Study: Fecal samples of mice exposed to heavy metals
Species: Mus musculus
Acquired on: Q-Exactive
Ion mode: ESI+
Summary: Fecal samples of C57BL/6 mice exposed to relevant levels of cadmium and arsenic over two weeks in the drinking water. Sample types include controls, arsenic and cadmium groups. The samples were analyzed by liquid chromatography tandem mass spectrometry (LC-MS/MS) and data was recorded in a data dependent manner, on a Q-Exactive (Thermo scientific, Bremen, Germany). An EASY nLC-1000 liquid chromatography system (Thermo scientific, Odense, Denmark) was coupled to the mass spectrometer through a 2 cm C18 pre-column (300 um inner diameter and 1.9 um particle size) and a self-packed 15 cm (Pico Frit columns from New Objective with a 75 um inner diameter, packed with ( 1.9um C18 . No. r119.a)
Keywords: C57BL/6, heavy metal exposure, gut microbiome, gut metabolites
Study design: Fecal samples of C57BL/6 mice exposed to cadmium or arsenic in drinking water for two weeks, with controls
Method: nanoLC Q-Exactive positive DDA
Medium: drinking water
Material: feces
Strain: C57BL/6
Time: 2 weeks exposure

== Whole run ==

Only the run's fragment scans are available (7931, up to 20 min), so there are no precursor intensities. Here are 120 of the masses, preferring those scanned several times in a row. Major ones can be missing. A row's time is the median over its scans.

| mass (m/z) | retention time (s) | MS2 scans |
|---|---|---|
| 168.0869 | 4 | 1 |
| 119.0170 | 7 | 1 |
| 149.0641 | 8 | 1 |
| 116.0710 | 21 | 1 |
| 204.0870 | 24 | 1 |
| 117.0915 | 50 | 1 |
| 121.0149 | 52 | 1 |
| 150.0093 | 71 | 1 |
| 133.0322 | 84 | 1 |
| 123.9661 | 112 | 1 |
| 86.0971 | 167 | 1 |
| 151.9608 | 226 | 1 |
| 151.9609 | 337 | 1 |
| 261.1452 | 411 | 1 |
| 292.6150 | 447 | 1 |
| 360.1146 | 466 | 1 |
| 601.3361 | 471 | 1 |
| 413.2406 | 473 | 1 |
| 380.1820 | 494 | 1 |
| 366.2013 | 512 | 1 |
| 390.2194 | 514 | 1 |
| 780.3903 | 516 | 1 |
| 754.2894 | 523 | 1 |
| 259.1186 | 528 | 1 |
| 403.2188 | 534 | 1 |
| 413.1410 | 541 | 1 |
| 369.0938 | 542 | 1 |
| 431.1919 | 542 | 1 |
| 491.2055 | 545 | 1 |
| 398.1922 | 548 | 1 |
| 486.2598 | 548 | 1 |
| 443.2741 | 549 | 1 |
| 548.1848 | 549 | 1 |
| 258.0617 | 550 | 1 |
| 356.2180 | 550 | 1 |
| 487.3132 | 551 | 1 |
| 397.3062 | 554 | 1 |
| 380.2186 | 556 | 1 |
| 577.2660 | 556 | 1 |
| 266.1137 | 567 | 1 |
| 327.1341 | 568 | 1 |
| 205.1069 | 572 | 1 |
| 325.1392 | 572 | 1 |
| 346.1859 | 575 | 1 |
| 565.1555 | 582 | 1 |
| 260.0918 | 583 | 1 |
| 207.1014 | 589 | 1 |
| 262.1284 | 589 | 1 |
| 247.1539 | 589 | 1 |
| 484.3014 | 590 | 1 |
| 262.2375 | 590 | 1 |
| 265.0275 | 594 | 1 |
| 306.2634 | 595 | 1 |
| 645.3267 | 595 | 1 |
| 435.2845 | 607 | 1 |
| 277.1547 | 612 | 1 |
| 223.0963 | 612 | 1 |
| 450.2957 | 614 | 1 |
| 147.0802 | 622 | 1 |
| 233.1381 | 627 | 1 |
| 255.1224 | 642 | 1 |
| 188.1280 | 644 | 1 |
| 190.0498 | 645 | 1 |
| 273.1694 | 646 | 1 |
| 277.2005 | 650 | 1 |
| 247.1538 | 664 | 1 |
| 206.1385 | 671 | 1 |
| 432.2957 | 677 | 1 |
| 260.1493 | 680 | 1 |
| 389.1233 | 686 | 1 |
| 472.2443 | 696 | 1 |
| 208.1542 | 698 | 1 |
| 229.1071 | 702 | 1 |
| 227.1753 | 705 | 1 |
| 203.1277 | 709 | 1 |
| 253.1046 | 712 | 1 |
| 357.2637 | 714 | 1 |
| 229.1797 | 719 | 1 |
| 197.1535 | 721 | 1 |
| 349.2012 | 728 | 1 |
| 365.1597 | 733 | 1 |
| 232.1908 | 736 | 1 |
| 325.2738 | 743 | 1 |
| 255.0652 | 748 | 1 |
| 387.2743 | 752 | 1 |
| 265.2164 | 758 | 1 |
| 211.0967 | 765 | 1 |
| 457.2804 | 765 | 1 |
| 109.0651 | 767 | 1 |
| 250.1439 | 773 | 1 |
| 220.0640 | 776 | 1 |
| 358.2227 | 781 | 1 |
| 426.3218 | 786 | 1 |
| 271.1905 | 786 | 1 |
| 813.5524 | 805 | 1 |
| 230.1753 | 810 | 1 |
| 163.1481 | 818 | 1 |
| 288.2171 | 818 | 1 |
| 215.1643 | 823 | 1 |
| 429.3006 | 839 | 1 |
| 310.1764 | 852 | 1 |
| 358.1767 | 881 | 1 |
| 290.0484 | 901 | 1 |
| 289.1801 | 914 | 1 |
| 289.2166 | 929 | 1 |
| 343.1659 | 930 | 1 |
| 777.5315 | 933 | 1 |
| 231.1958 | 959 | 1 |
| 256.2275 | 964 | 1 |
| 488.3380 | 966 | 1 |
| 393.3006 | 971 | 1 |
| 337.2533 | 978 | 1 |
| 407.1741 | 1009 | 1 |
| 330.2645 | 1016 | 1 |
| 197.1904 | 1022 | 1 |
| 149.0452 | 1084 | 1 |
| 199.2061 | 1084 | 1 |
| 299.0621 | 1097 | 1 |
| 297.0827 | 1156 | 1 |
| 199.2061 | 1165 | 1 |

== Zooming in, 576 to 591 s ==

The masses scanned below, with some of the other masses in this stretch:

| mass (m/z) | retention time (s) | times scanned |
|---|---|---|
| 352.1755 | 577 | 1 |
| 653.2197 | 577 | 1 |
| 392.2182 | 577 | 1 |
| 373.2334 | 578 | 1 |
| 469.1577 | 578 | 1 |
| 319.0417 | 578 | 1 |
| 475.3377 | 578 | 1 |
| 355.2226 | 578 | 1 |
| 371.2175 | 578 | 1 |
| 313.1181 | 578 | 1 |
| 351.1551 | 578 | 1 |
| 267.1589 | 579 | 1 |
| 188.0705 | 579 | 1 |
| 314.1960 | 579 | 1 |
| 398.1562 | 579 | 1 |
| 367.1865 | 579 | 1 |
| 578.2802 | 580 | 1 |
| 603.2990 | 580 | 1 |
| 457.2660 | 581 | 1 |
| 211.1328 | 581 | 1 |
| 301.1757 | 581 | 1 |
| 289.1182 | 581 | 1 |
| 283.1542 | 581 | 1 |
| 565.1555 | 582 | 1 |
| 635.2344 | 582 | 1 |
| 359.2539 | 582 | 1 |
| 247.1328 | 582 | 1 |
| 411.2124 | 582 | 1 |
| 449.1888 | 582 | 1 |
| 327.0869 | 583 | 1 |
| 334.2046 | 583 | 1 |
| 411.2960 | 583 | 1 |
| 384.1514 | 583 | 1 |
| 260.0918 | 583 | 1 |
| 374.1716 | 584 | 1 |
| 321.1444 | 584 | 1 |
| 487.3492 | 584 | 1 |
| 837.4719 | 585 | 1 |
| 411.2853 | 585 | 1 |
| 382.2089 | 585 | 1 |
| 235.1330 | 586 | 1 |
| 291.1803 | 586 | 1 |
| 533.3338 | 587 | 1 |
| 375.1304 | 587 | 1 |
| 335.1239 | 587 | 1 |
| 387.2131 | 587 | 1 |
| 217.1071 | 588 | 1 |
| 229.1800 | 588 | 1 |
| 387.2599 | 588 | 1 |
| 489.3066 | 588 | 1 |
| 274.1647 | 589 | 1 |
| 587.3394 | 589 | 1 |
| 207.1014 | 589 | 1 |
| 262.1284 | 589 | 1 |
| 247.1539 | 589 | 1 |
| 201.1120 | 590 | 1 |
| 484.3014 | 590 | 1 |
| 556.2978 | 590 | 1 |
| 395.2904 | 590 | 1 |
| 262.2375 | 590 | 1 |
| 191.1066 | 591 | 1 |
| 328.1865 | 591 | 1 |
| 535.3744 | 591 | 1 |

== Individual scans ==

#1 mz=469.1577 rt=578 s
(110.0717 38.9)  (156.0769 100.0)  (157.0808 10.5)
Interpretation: Ion C20H29N4O5S2+, likely [M+H]+ of C20H28N4O5S2; structure open. This scan alone may not settle the call. Estimated probability 0.76.
Assigned peaks: 110.0717 = C5H8N3+; 156.0769 = C6H10N3O2+

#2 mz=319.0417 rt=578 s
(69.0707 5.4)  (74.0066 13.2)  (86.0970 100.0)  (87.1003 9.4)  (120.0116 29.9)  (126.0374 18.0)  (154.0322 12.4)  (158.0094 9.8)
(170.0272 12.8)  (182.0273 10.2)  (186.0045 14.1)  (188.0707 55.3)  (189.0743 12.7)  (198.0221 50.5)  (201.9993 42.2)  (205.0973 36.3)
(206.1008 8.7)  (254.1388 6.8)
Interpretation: Ion C11H15N2O5S2+, likely [M+H]+ of C11H14N2O5S2; structure open. Estimated probability 0.77.
Assigned peaks: 69.0707 = C5H9+; 74.0066 = C2H4NS+; 86.0970 = C5H12N+; 120.0116 = C3H6NO2S+; 126.0374 = C6H8NS+; 154.0322 = C7H8NOS+; 170.0272 = C7H8NO2S+; 182.0273 = C8H8NO2S+; 186.0045 = C7H8NOS2+; 198.0221 = C8H8NO3S+; 201.9993 = C7H8NO2S2+; 205.0973 = C11H13N2O2+

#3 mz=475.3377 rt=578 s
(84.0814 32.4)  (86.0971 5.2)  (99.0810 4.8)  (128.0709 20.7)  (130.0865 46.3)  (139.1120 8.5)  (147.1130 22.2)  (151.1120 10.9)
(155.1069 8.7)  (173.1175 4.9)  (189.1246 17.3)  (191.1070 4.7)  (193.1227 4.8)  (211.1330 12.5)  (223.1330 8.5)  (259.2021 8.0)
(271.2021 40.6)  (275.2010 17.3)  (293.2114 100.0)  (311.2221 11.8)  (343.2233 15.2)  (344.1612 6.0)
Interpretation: Ion formula probably C24H47N2O7+. Estimated probability 0.59.
Assigned peaks: 84.0814 = C5H10N+; 86.0971 = C5H12N+; 99.0810 = C6H11O+; 128.0709 = C6H10NO2+; 130.0865 = C6H12NO2+; 139.1120 = C9H15O+; 147.1130 = C6H15N2O2+; 151.1120 = C10H15O+; 155.1069 = C9H15O2+; 173.1175 = C9H17O3+; 189.1246 = C8H17N2O3+; 191.1070 = C12H15O2+; 193.1227 = C12H17O2+; 211.1330 = C12H19O3+; 223.1330 = C13H19O3+; 259.2021 = C13H27N2O3+; 271.2021 = C14H27N2O3+; 311.2221 = C18H31O4+; 343.2233 = C17H31N2O5+

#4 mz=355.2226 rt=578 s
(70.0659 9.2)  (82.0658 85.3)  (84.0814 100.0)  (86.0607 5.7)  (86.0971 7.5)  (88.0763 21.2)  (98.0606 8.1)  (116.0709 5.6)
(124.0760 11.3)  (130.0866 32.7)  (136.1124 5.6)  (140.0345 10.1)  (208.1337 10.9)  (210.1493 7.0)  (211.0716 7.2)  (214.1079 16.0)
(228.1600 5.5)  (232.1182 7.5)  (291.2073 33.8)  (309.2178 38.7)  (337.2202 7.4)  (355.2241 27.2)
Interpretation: Composition C18H31N2O5+; not identified further. This scan alone may not settle the call. Estimated probability 0.97.
Assigned peaks: 70.0659 = C4H8N+; 82.0658 = C5H8N+; 84.0814 = C5H10N+; 86.0607 = C4H8NO+; 86.0971 = C5H12N+; 88.0763 = C4H10NO+; 98.0606 = C5H8NO+; 116.0709 = C5H10NO2+; 124.0760 = C7H10NO+; 130.0866 = C6H12NO2+; 136.1124 = C9H14N+; 140.0345 = C6H6NO3+; 208.1337 = C12H18NO2+; 210.1493 = C12H20NO2+; 211.0716 = C9H11N2O4+; 214.1079 = C10H16NO4+; 228.1600 = C12H22NO3+; 232.1182 = C10H18NO5+; 291.2073 = C17H27N2O2+ loss of CH2O2 + H2O; 309.2178 = C17H29N2O3+ loss of CH2O2; 355.2241 = C18H31N2O5+ precursor

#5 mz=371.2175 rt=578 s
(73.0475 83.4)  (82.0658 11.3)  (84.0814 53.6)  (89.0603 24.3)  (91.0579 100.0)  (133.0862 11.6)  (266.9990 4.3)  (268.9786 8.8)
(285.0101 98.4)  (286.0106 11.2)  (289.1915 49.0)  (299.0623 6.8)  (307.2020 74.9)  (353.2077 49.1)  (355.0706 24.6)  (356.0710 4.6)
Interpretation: Reads as calcium adduct ion (CaC18H37NO2S+). Estimated probability 0.84.

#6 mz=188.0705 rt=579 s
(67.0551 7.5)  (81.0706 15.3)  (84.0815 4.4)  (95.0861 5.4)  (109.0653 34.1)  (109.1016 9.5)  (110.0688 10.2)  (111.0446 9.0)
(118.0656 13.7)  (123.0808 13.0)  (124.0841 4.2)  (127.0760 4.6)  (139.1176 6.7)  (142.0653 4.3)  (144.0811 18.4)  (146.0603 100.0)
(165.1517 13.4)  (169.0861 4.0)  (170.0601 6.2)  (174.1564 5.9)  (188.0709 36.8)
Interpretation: Composition C11H10NO2+; not identified further. May be an in-source fragment. Estimated probability 0.99.
Assigned peaks: 67.0551 = C5H7+; 111.0446 = C6H7O2+ loss of C5H3N; 118.0656 = C8H8N+ loss of C3H2O2; 142.0653 = C10H8N+ loss of CH2O2; 144.0811 = C10H10N+ loss of CO2; 146.0603 = C9H8NO+ loss of C2H2O; 170.0601 = C11H8NO+ loss of H2O; 188.0709 = C11H10NO2+ precursor

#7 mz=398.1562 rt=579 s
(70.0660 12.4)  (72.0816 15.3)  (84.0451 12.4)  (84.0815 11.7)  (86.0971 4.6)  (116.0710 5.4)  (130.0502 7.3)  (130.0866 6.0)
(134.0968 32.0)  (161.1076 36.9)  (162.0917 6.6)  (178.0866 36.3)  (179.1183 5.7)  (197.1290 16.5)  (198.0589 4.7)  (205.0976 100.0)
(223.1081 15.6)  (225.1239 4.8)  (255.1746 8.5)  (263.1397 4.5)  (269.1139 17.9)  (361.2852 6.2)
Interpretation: Ion formula probably C17H24N3O8+. Estimated probability 0.63.
Assigned peaks: 70.0660 = C4H8N+; 72.0816 = C4H10N+; 84.0451 = C4H6NO+; 84.0815 = C5H10N+; 86.0971 = C5H12N+; 116.0710 = C5H10NO2+; 130.0502 = C5H8NO3+; 130.0866 = C6H12NO2+; 134.0968 = C9H12N+; 161.1076 = C10H13N2+; 162.0917 = C10H12NO+; 178.0866 = C10H12NO2+; 179.1183 = C10H15N2O+; 197.1290 = C10H17N2O2+; 205.0976 = C11H13N2O2+; 223.1081 = C11H15N2O3+; 225.1239 = C11H17N2O3+; 263.1397 = C14H19N2O3+; 269.1139 = C12H17N2O5+

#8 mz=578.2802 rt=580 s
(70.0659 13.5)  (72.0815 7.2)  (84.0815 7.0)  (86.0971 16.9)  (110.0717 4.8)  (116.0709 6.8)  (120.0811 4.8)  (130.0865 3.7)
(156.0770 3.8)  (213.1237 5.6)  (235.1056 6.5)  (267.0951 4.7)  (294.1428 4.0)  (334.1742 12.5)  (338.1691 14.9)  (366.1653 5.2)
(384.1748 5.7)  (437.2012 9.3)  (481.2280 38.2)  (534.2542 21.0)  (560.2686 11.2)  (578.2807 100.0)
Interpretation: Ion C25H41N5NaO9+, likely [M+Na]+ of C25H41N5O9; structure open. Estimated probability 0.94. Likely class: Polypeptides.
Assigned peaks: 70.0659 = C4H8N+; 72.0815 = C4H10N+; 84.0815 = C5H10N+; 86.0971 = C5H12N+; 110.0717 = C5H8N3+; 116.0709 = C5H10NO2+; 120.0811 = C8H10N+; 130.0865 = C6H12NO2+; 156.0770 = C6H10N3O2+; 213.1237 = C10H17N2O3+; 437.2012 = C18H30N4NaO7+; 481.2280 = C20H34N4NaO8+ loss of C5H7NO; 534.2542 = C23H37N5NaO8+ loss of C2H4O; 560.2686 = C25H39N5NaO8+ loss of H2O; 578.2807 = C25H41N5NaO9+ precursor

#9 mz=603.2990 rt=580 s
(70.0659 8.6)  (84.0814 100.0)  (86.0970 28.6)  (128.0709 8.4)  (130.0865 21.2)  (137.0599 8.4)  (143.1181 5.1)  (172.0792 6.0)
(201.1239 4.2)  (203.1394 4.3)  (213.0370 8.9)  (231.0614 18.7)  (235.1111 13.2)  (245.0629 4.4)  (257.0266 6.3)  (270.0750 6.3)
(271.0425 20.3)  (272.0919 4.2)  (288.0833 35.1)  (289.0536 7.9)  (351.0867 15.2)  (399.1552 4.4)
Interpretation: Ion C25H43N6O11+, likely [M+H]+ of C25H42N6O11; structure open. This scan alone may not settle the call. Estimated probability 0.91.
Assigned peaks: 70.0659 = C4H8N+; 84.0814 = C5H10N+; 86.0970 = C5H12N+; 128.0709 = C6H10NO2+; 130.0865 = C6H12NO2+; 137.0599 = C8H9O2+; 143.1181 = C7H15N2O+; 201.1239 = C9H17N2O3+; 203.1394 = C9H19N2O3+; 231.0614 = C8H11N2O6+; 235.1111 = C15H13N3+•; 272.0919 = C15H14NO4+

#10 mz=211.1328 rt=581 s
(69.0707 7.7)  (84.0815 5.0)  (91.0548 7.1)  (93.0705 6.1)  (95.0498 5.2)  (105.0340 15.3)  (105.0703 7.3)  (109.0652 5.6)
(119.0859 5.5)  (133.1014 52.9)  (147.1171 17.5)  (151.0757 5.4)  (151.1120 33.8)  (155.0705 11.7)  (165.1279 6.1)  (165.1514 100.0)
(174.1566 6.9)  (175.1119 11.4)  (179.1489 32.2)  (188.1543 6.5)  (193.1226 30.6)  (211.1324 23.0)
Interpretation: Ion C12H19O3+, likely [M+H]+ of C12H18O3; structure open. Estimated probability 0.72.
Assigned peaks: 69.0707 = C5H9+; 91.0548 = C7H7+; 93.0705 = C7H9+; 95.0498 = C6H7O+; 105.0340 = C7H5O+; 105.0703 = C8H9+; 109.0652 = C7H9O+; 119.0859 = C9H11+ loss of C3H8O3; 133.1014 = C10H13+ loss of C2H6O3; 147.1171 = C11H15+ loss of CH2O2 + H2O; 151.0757 = C9H11O2+ loss of C3H8O; 151.1120 = C10H15O+ loss of C2H4O2; 155.0705 = C8H11O3+ loss of C4H8; 165.1279 = C11H17O+ loss of CH2O2; 175.1119 = C12H15O+ loss of 2 H2O; 193.1226 = C12H17O2+ loss of H2O; 211.1324 = C12H19O3+ precursor
Candidates for C12H18O3 [M+H]+, with the chance of each: Jasmonic acid, CCC=CCC1C(=O)CCC1CC(=O)O 21%; not listed 79%

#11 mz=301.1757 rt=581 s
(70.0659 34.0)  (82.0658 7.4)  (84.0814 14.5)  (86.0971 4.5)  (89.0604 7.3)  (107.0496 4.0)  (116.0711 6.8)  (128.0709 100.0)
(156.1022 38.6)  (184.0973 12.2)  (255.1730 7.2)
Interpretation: Ion C14H25N2O5+, likely [M+H]+ of C14H24N2O5; structure open. Estimated probability 0.74. Likely class: Carboxylic acids and derivatives.
Assigned peaks: 70.0659 = C4H8N+; 82.0658 = C5H8N+; 84.0814 = C5H10N+; 86.0971 = C5H12N+; 89.0604 = C4H9O2+; 107.0496 = C7H7O+; 116.0711 = C5H10NO2+; 128.0709 = C6H10NO2+; 156.1022 = C8H14NO2+; 184.0973 = C9H14NO3+

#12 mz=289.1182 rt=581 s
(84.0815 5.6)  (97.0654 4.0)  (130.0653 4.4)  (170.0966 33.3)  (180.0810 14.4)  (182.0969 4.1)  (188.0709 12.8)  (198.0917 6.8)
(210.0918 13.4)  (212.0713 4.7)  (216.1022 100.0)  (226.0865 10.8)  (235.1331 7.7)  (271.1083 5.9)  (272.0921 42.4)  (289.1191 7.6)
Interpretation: Ion C15H17N2O4+, likely [M+H]+ of C15H16N2O4; structure open. Estimated probability 0.98.
Assigned peaks: 84.0815 = C5H10N+; 97.0654 = C6H9O+; 130.0653 = C9H8N+; 170.0966 = C12H12N+; 180.0810 = C13H10N+; 182.0969 = C13H12N+; 188.0709 = C11H10NO2+; 198.0917 = C13H12NO+ loss of C2H5NO3; 210.0918 = C14H12NO+ loss of CH5NO3; 212.0713 = C13H10NO2+ loss of C2H7NO2; 216.1022 = C13H14NO2+ loss of C2H3NO2; 226.0865 = C14H12NO2+ loss of CH5NO2; 271.1083 = C15H15N2O3+ loss of H2O; 272.0921 = C15H14NO4+ loss of NH3; 289.1191 = C15H17N2O4+ precursor
Candidates for C15H16N2O4 [M+H]+, with the chance of each: O=C(O)CCC1NC(C(=O)O)Cc2c1[nH]c1ccccc21 38%; not listed 62%

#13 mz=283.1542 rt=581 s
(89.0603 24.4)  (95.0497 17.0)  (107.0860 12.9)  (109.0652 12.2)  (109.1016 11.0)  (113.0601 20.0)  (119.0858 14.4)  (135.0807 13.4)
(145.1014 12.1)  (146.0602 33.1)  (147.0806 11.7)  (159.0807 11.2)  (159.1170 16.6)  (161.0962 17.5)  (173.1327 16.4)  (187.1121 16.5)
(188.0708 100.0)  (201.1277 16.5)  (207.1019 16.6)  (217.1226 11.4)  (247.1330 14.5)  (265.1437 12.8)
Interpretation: Ion C15H23O5+, likely [M+H]+ of C15H22O5; structure open. Estimated probability 0.80.
Assigned peaks: 89.0603 = C4H9O2+; 95.0497 = C6H7O+; 107.0860 = C8H11+; 109.0652 = C7H9O+; 109.1016 = C8H13+; 113.0601 = C6H9O2+; 119.0858 = C9H11+; 135.0807 = C9H11O+; 145.1014 = C11H13+; 147.0806 = C10H11O+; 159.1170 = C12H15+; 161.0962 = C11H13O+; 173.1327 = C13H17+; 187.1121 = C13H15O+; 201.1277 = C14H17O+; 207.1019 = C12H15O3+ loss of C3H8O2; 217.1226 = C14H17O2+; 247.1330 = C15H19O3+ loss of 2 H2O; 265.1437 = C15H21O4+ loss of H2O
Candidates for C15H22O5 [M+H]+, with the chance of each: artemisinin, CC1CCC2C(C)C(=O)OC3OC4(C)CCC1C32OO4 16%; CC(C=CC1(O)C2(C)COC1(C)CC(O)C2)=CC(=O)O 8%; not listed 76%

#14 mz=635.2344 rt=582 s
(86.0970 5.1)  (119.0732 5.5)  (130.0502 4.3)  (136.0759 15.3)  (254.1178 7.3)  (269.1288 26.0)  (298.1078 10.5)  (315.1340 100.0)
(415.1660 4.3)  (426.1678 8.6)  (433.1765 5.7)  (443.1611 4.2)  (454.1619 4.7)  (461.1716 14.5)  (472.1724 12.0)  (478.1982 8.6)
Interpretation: Small ions: 86.0970 C5H12N+. Ranked ion formulas (unconfirmed): C32H35N4O10+ 0.12. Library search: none.

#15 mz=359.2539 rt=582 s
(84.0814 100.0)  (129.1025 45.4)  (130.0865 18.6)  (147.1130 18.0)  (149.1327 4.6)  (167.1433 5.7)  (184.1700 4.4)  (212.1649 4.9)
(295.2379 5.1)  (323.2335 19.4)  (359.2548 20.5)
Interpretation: Ion C18H35N2O5+, likely [M+H]+ of C18H34N2O5; structure open. Estimated probability 0.90.
Assigned peaks: 84.0814 = C5H10N+; 129.1025 = C6H13N2O+; 130.0865 = C6H12NO2+; 147.1130 = C6H15N2O2+; 149.1327 = C11H17+; 167.1433 = C11H19O+; 184.1700 = C11H22NO+; 212.1649 = C12H22NO2+; 295.2379 = C17H31N2O2+ loss of CH2O2 + H2O; 323.2335 = C18H31N2O3+ loss of 2 H2O; 359.2548 = C18H35N2O5+ precursor
Candidates for C18H34N2O5 [M+H]+, with the chance of each: NCCCCC(NC(=O)CCCCCCCCCCC(=O)O)C(=O)O (in silico) 13%; not listed 87%

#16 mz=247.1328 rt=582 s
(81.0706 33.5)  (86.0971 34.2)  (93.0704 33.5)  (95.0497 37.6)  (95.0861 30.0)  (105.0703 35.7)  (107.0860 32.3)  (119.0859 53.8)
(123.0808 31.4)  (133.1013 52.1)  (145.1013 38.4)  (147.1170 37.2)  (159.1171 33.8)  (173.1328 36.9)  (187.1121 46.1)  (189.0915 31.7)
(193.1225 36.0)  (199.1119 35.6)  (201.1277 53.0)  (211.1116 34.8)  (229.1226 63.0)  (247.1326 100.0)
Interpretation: Mass differences fit H2O to 229.1226, CH2O2 to 201.1277, C2H4O2 to 187.1121, C2H2O3 to 173.1328. Small ions: 173.1328 C13H17+, 159.1171 C12H15+, 147.1170 C11H15+, 145.1013 C11H13+, 133.1013 C10H13+, 119.0859 C9H11+, 107.0860 C8H11+, 105.0703 C8H9+, 95.0861 C7H11+, 95.0497 C6H7O+, 93.0704 C7H9+, 86.0971 C5H12N+, 81.0706 C6H9+. Possible markers: 86.0971 (leucine or isoleucine immonium). No formula scored well. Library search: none.

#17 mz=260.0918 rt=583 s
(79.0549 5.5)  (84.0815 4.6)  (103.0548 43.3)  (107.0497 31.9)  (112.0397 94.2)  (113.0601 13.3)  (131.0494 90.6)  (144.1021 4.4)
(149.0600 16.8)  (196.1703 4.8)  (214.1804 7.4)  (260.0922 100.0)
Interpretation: Composition C14H14NO4+; not identified further. Estimated probability 0.98.
Assigned peaks: 79.0549 = C6H7+; 103.0548 = C8H7+; 107.0497 = C7H7O+; 112.0397 = C5H6NO2+; 113.0601 = C6H9O2+; 131.0494 = C9H7O+; 149.0600 = C9H9O2+; 260.0922 = C14H14NO4+ precursor

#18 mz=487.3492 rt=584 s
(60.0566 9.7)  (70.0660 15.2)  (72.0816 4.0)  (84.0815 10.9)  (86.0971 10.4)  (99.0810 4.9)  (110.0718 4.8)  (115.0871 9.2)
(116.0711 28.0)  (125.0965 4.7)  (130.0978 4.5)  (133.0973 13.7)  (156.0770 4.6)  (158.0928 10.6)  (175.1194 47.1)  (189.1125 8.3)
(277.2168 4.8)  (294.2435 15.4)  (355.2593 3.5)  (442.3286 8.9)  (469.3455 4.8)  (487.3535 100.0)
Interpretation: Mass differences fit CH3NO to 442.3286. Ranked ion formulas (unconfirmed): C24H47N4O6+ 0.55. If right, neutral C24H46N4O6, [M+H]+. Under C24H47N4O6+: assigned product ions: 442.3286 C23H44N3O5+, 355.2593 C19H35N2O4+, 294.2435 C18H32NO2+, 277.2168 C18H29O2+, 189.1125 C9H17O4+, 175.1194 C6H15N4O2+, 158.0928 C6H12N3O2+, 156.0770 C6H10N3O2+, 133.0973 C5H13N2O2+, 130.0978 C5H12N3O+, 125.0965 C8H13O+, 116.0711 C5H10NO2+, 115.0871 C5H11N2O+, 110.0718 C5H8N3+, 99.0810 C6H11O+, 86.0971 C5H12N+, 84.0815 C5H10N+, 72.0816 C4H10N+, 70.0660 C4H8N+. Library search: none.

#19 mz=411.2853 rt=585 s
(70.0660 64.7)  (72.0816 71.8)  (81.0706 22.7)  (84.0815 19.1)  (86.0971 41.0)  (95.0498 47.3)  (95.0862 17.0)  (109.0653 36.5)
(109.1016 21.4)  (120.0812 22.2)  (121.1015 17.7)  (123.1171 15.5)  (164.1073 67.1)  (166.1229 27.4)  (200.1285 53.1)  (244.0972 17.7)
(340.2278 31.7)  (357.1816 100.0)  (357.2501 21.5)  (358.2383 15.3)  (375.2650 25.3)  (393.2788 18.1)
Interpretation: Ion formula probably C22H39N2O5+. This scan alone may not settle the call. Estimated probability 0.71.
Assigned peaks: 70.0660 = C4H8N+; 72.0816 = C4H10N+; 81.0706 = C6H9+; 84.0815 = C5H10N+; 86.0971 = C5H12N+; 95.0498 = C6H7O+; 95.0862 = C7H11+; 109.0653 = C7H9O+; 109.1016 = C8H13+; 120.0812 = C8H10N+; 121.1015 = C9H13+; 123.1171 = C9H15+; 164.1073 = C10H14NO+; 166.1229 = C10H16NO+; 200.1285 = C10H18NO3+; 340.2278 = C22H30NO2+; 358.2383 = C22H32NO3+ loss of 2 H2O + NH3; 375.2650 = C22H35N2O3+ loss of 2 H2O; 393.2788 = C22H37N2O4+ loss of H2O

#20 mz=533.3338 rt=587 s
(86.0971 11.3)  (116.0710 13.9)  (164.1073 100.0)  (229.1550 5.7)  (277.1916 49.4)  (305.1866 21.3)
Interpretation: Small ions: 116.0710 C5H10NO2+, 86.0971 C5H12N+. Ranked ion formulas (unconfirmed): C28H45N4O6+ 0.18. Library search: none.

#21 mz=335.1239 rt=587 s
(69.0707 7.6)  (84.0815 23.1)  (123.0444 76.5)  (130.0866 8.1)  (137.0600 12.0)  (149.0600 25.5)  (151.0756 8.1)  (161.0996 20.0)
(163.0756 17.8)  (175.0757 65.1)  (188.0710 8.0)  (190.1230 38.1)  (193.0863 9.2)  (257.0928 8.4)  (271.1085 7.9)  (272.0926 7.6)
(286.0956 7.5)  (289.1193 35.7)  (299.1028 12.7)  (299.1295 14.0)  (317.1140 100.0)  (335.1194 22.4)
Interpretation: Ion formula probably C16H19N2O6+. Estimated probability 0.77.
Assigned peaks: 69.0707 = C5H9+; 84.0815 = C5H10N+; 123.0444 = C7H7O2+; 130.0866 = C6H12NO2+; 137.0600 = C8H9O2+; 149.0600 = C9H9O2+; 151.0756 = C9H11O2+; 163.0756 = C10H11O2+; 175.0757 = C11H11O2+; 188.0710 = C11H10NO2+; 190.1230 = C12H16NO+; 193.0863 = C11H13O3+; 257.0928 = C14H13N2O3+ loss of C2H6O3; 271.1085 = C15H15N2O3+ loss of CH2O2 + H2O; 272.0926 = C15H14NO4+ loss of CH5NO2; 289.1193 = C15H17N2O4+ loss of CH2O2; 299.1028 = C16H15N2O4+ loss of 2 H2O; 317.1140 = C16H17N2O5+ loss of H2O

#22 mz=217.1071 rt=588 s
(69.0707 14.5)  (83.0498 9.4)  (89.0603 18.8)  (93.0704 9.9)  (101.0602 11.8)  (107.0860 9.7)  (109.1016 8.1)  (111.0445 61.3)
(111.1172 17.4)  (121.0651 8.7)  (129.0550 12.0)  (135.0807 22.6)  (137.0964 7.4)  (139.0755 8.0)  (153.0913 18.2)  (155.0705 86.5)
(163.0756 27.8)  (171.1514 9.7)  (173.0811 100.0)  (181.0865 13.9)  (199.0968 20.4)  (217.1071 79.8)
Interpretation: Ion formula probably C10H17O5+. Estimated probability 0.68.
Assigned peaks: 69.0707 = C5H9+; 83.0498 = C5H7O+; 89.0603 = C4H9O2+; 93.0704 = C7H9+; 101.0602 = C5H9O2+; 107.0860 = C8H11+; 109.1016 = C8H13+; 111.0445 = C6H7O2+; 111.1172 = C8H15+; 121.0651 = C8H9O+; 129.0550 = C6H9O3+ loss of C4H8O2; 135.0807 = C9H11O+; 137.0964 = C9H13O+ loss of CH4O4; 139.0755 = C8H11O2+ loss of C2H6O3; 153.0913 = C9H13O2+ loss of CH2O2 + H2O; 155.0705 = C8H11O3+ loss of C2H6O2; 163.0756 = C10H11O2+ loss of 3 H2O; 173.0811 = C8H13O4+ loss of C2H4O; 181.0865 = C10H13O3+ loss of 2 H2O; 199.0968 = C10H15O4+ loss of H2O; 217.1071 = C10H17O5+ precursor

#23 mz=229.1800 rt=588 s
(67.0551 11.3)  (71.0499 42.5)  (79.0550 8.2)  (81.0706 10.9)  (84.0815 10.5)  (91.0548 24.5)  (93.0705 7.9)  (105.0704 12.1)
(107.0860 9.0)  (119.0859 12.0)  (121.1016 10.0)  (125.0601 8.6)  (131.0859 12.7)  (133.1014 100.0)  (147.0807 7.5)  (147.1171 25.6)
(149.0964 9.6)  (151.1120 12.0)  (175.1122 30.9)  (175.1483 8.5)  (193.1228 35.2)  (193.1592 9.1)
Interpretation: Small ions: 81.0706 C6H9+, 71.0499 C4H7O+, 67.0551 C5H7+. No formula scored well. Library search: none.

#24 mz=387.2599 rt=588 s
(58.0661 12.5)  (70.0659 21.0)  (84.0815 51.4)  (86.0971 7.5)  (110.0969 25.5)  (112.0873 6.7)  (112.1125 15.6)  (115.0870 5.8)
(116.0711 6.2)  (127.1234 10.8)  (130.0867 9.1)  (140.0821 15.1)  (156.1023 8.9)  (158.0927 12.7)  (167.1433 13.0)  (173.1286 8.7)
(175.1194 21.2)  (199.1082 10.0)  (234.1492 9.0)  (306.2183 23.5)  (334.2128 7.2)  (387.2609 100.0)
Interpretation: Ion C18H35N4O5+, likely [M+H]+ of C18H34N4O5; structure open. Estimated probability 0.88.
Assigned peaks: 58.0661 = C3H8N+; 70.0659 = C4H8N+; 84.0815 = C5H10N+; 86.0971 = C5H12N+; 110.0969 = C7H12N+; 112.0873 = C5H10N3+; 112.1125 = C7H14N+; 115.0870 = C5H11N2O+; 116.0711 = C5H10NO2+; 127.1234 = C7H15N2+; 130.0867 = C6H12NO2+; 140.0821 = C6H10N3O+; 156.1023 = C8H14NO2+; 158.0927 = C6H12N3O2+; 167.1433 = C11H19O+; 173.1286 = C8H17N2O2+; 175.1194 = C6H15N4O2+; 199.1082 = C9H15N2O3+; 306.2183 = C17H28N3O2+; 334.2128 = C18H28N3O3+ loss of 2 H2O + NH3; 387.2609 = C18H35N4O5+ precursor
Candidates for C18H34N4O5 [M+H]+, with the chance of each: N=C(N)NCCCC(NC(=O)CCCCCCCCCCC(=O)O)C(=O)O (in silico) 18%; not listed 82%

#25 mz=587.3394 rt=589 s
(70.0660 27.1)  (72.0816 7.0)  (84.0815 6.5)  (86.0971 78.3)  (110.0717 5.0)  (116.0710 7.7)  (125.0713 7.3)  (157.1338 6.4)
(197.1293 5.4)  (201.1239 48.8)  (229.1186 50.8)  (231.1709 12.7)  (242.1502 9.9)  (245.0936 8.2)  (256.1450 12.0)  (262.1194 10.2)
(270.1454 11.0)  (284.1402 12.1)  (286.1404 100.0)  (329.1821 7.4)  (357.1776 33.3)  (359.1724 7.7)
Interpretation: Ion C26H47N6O9+, likely [M+H]+ of C26H46N6O9; structure open. Estimated probability 0.99. Likely class: Carboxylic acids and derivatives.
Assigned peaks: 70.0660 = C4H8N+; 72.0816 = C4H10N+; 84.0815 = C5H10N+; 86.0971 = C5H12N+; 110.0717 = C5H8N3+; 116.0710 = C5H10NO2+; 125.0713 = C6H9N2O+; 157.1338 = C8H17N2O+; 197.1293 = C10H17N2O2+; 201.1239 = C9H17N2O3+; 229.1186 = C10H17N2O4+; 231.1709 = C11H23N2O3+; 242.1502 = C11H20N3O3+; 245.0936 = C13H13N2O3+; 256.1450 = C15H18N3O+; 262.1194 = C13H16N3O3+; 270.1454 = C12H20N3O4+; 284.1402 = C16H18N3O2+; 286.1404 = C12H20N3O5+; 357.1776 = C15H25N4O6+; 359.1724 = C17H27O8+

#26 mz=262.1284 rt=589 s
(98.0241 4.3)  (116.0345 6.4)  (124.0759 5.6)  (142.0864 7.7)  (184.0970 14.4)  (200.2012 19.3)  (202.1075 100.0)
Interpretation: Ion C11H20NO6+, likely [M+H]+ of C11H19NO6; structure open. Estimated probability 0.97.
Assigned peaks: 98.0241 = C4H4NO2+; 116.0345 = C4H6NO3+; 124.0759 = C7H10NO+; 142.0864 = C7H12NO2+; 184.0970 = C9H14NO3+ loss of C2H6O3; 202.1075 = C9H16NO4+ loss of C2H4O2
Candidates for C11H19NO6 [M+H]+, with the chance of each: CC(=O)OCC(C)(C)C(O)C(=O)NCCC(=O)O (in silico) 15%; CC(=O)OC(=O)CCNC(=O)C(O)C(C)(C)CO 4%; not listed 81%

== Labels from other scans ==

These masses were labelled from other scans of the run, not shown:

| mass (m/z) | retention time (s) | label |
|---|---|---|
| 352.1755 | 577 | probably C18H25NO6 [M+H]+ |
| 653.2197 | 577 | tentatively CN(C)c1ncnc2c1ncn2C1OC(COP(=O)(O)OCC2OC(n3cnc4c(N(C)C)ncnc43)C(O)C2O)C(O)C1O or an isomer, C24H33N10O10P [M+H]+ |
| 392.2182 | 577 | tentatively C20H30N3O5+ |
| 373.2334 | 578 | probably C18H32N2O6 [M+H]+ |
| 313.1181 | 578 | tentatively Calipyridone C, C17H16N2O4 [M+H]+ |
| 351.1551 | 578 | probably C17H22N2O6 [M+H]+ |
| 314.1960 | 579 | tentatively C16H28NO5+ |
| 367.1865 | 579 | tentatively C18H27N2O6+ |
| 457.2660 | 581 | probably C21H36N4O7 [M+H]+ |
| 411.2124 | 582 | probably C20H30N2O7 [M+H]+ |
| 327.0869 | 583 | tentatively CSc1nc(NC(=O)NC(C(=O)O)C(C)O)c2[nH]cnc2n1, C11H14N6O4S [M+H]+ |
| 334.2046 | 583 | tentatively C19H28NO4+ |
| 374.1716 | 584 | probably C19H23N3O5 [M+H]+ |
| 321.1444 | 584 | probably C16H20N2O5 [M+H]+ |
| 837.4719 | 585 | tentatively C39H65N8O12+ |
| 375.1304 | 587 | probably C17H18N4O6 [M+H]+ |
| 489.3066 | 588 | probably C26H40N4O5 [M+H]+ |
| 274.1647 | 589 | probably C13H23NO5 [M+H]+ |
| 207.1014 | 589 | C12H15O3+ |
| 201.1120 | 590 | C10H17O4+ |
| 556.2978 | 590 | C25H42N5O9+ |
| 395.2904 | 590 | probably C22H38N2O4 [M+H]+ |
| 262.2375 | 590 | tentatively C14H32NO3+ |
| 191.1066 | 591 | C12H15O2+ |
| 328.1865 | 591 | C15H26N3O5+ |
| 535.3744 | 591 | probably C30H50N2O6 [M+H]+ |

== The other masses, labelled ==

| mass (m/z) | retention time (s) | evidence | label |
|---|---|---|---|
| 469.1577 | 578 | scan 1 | probably C20H28N4O5S2 [M+H]+ |
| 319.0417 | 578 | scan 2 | probably C11H14N2O5S2 [M+H]+ |
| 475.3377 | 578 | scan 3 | tentatively C24H47N2O7+ |
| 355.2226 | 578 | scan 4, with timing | probably [M+H-H2O]+ of the molecule that gives 373.2334 (C18H32N2O6) |
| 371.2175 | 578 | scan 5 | probably a calcium adduct ion |
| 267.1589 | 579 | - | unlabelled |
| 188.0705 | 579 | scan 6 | C11H10NO2+ |
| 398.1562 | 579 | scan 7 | tentatively C17H24N3O8+ |
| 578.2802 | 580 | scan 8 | probably C25H41N5O9 [M+Na]+ |
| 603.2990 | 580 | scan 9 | probably C25H42N6O11 [M+H]+ |
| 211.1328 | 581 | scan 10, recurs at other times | probably C12H18O3 [M+H]+ (perhaps background, or a peak's tail) |
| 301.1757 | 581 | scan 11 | probably C14H24N2O5 [M+H]+ |
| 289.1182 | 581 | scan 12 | probably C15H16N2O4 [M+H]+ |
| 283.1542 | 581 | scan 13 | probably C15H22O5 [M+H]+ |
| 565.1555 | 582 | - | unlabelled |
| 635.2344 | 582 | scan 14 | unlabelled |
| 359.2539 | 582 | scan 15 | probably C18H34N2O5 [M+H]+ |
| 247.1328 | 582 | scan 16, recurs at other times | unlabelled (perhaps background, or a peak's tail) |
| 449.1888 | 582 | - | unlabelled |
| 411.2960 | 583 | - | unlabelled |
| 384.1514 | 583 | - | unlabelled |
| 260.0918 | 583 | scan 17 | C14H14NO4+ |
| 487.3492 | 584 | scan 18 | unlabelled |
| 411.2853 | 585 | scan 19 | tentatively C22H39N2O5+ |
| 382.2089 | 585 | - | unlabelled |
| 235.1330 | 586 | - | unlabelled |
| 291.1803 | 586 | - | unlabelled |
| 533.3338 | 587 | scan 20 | unlabelled |
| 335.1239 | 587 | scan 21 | tentatively C16H19N2O6+ |
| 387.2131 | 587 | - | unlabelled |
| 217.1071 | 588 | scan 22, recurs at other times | tentatively C10H17O5+ (perhaps background, or a peak's tail) |
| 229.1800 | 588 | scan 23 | unlabelled |
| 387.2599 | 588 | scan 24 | probably C18H34N4O5 [M+H]+ |
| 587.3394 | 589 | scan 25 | probably C26H46N6O9 [M+H]+ |
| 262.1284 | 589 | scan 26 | probably C11H19NO6 [M+H]+ |
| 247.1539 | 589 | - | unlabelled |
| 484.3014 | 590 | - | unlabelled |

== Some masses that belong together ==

- At 578 s, 2 masses probably come from one molecule, C18H32N2O6: 373.2334 [M+H]+ and 355.2226 [M+H-H2O]+.